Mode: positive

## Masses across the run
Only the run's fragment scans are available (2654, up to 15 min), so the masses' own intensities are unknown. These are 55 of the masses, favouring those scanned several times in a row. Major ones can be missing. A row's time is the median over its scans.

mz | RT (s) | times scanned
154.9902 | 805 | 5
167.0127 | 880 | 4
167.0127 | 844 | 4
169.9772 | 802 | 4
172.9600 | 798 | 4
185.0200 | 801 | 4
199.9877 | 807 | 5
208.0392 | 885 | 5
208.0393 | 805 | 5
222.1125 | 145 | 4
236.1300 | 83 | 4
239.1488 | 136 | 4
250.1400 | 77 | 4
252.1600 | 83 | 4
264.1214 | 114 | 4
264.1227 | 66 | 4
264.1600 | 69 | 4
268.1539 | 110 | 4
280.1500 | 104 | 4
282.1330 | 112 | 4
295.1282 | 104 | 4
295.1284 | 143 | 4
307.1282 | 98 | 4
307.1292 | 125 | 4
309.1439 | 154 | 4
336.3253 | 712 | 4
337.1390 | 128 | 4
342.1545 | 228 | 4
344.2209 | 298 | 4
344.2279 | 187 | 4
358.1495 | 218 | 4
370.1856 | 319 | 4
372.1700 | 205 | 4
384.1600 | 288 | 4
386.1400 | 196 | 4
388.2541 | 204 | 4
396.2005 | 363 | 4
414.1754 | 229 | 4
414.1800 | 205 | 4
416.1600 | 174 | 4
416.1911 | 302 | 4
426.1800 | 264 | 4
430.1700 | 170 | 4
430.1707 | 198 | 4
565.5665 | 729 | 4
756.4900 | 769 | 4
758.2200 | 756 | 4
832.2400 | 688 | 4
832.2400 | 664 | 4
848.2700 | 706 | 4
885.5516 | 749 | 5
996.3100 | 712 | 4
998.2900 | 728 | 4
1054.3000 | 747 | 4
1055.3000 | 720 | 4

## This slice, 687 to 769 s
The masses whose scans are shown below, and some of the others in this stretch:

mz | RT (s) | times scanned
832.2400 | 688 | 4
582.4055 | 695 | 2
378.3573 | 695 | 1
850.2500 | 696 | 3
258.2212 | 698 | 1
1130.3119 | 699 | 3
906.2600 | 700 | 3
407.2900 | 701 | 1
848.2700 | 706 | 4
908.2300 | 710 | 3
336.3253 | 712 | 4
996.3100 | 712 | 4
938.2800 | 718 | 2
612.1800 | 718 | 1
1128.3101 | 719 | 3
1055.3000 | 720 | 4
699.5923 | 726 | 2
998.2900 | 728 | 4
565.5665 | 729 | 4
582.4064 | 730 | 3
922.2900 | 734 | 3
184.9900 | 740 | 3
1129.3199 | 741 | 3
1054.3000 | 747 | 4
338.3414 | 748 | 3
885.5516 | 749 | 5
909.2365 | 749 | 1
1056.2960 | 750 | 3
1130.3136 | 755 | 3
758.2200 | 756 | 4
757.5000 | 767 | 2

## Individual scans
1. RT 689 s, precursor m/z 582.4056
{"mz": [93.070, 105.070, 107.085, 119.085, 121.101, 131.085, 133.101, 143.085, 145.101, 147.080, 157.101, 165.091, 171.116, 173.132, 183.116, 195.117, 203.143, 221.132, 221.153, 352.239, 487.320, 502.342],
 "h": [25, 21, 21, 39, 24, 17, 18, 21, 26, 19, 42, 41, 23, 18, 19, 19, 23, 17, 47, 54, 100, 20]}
By mass alone: 173.132 C13H17+, 171.116 C13H15+, 157.101 C12H13+, 145.101 C11H13+, 143.085 C11H11+, 133.101 C10H13+, 131.085 C10H11+, 121.101 C9H13+, 119.085 C9H11+, 107.085 C8H11+, 105.070 C8H9+, 93.070 C7H9+. No formula scored well. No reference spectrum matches.

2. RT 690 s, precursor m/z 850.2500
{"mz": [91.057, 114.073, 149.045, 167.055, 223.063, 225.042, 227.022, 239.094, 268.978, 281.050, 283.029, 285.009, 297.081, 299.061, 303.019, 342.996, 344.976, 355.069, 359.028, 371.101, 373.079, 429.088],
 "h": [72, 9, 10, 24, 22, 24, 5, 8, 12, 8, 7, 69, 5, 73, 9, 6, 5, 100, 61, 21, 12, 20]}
Likely siloxane background ion.

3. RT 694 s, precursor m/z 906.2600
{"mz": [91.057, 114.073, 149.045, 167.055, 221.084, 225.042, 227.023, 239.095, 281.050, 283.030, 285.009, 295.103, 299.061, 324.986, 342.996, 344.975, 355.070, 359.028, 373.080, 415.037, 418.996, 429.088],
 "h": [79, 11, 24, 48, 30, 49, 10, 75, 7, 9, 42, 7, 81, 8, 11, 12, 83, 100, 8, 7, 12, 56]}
Likely siloxane background ion.

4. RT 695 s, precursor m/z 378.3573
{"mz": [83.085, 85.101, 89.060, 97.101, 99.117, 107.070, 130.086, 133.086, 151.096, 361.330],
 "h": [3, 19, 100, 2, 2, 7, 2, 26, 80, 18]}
Tentatively 2-[2-(2-pentadecoxyethoxy)ethoxy]ethanol, CCCCCCCCCCCCCCCOCCOCCOCCO or a related isomer (C21H44O4, [M+NH4]+). Likely class: Organooxygen compounds.
Peak formulas, by exact mass: m/z 85.101 C6H13+ | m/z 107.070 C4H11O3+ | m/z 151.096 C6H15O4+ | m/z 361.330 C21H45O4+ (NH3 lost)

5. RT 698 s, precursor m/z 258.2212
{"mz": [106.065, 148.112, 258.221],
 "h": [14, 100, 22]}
The ion is C18H28N+.
Peak formulas, by exact mass: m/z 106.065 C7H8N+ (C11H20 lost) | m/z 148.112 C10H14N+ (C8H14 lost) | m/z 258.221 C18H28N+ (precursor)

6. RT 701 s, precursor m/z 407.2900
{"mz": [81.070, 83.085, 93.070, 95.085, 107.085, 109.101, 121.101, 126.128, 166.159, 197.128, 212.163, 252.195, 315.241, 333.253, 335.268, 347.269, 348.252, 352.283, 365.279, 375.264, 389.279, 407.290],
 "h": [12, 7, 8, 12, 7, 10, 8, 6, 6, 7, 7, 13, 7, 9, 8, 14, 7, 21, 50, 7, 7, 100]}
The ion is C23H39N2O4+.
Peak formulas, by exact mass: m/z 81.070 C6H9+ | m/z 83.085 C6H11+ | m/z 93.070 C7H9+ | m/z 95.085 C7H11+ | m/z 107.085 C8H11+ | m/z 109.101 C8H13+ | m/z 121.101 C9H13+ | m/z 126.128 C8H16N+ | m/z 166.159 C11H20N+ | m/z 197.128 C10H17N2O2+ | m/z 212.163 C12H22NO2+ (C11H17NO2 lost) | m/z 252.195 C15H26NO2+ (C8H13NO2 lost) | m/z 315.241 C20H31N2O+ (C3H8O3 lost) | m/z 333.253 C20H33N2O2+ (C3H6O2 lost) | m/z 335.268 C20H35N2O2+ (C3H4O2 lost) | m/z 347.269 C21H35N2O2+ (C2H4O2 lost) | m/z 348.252 C21H34NO3+ (C2H5NO lost) | m/z 352.283 C21H38NO3+ (C2HNO lost) | m/z 365.279 C21H37N2O3+ (C2H2O lost) | m/z 375.264 C22H35N2O3+ (CH4O lost) | m/z 389.279 C23H37N2O3+ (H2O lost) | m/z 407.290 C23H39N2O4+ (precursor)

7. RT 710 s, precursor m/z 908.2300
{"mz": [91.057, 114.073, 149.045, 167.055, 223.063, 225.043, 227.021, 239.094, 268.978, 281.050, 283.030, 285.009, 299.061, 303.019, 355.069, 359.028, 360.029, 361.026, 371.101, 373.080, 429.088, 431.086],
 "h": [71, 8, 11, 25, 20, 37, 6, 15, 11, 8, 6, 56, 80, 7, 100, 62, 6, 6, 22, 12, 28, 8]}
Likely siloxane background ion.

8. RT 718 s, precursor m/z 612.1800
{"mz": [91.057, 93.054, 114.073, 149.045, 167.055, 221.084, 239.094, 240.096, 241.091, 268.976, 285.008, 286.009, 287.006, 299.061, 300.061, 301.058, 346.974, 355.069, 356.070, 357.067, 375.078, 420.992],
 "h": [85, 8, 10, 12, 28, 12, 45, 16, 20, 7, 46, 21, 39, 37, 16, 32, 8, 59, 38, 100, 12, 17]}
By mass alone: 93.054 C3H9O3+. No formula scored well. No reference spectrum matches.

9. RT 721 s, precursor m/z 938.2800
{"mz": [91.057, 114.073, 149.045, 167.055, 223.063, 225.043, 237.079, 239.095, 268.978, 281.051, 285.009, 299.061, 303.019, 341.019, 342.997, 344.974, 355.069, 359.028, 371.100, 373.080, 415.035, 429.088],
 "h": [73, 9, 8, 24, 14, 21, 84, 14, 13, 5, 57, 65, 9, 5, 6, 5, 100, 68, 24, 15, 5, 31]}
Likely siloxane background ion.

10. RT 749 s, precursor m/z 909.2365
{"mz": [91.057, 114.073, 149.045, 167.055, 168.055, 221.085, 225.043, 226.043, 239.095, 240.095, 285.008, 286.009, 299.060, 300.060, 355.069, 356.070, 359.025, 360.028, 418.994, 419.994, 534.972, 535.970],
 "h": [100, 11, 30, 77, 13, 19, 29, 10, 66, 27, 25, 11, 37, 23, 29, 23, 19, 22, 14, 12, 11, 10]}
Likely siloxane background ion.

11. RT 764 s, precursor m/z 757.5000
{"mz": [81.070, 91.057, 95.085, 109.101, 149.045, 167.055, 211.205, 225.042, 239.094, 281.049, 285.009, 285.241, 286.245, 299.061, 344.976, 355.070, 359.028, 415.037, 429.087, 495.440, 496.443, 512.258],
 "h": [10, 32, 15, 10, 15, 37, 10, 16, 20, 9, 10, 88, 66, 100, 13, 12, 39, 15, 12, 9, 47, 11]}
Likely siloxane background ion. This scan alone may not settle the call.

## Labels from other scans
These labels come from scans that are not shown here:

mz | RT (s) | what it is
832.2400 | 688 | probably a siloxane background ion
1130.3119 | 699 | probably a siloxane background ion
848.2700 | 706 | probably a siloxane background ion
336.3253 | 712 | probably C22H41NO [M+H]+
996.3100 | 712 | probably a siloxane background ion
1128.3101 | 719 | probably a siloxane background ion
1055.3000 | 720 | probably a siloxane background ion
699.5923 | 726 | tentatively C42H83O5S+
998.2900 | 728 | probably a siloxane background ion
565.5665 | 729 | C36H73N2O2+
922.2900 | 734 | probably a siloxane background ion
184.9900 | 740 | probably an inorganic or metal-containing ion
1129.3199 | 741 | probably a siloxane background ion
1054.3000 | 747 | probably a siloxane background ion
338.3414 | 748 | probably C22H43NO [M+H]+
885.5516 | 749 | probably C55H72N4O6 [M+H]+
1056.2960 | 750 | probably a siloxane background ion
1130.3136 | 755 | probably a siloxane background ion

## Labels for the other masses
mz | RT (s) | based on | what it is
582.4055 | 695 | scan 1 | unknown
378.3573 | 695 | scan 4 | tentatively 2-[2-(2-pentadecoxyethoxy)ethoxy]ethanol or an isomer, C21H44O4 [M+NH4]+, usually a lab contaminant
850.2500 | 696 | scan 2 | probably a siloxane background ion
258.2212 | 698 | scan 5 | C18H28N+
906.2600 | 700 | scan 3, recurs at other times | probably a siloxane background ion (perhaps background, or a peak's tail)
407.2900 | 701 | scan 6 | C23H39N2O4+
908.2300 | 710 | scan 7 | probably a siloxane background ion
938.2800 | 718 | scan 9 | probably a siloxane background ion
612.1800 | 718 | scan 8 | unknown
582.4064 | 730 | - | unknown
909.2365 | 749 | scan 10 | probably a siloxane background ion
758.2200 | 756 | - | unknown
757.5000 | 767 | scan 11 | probably a siloxane background ion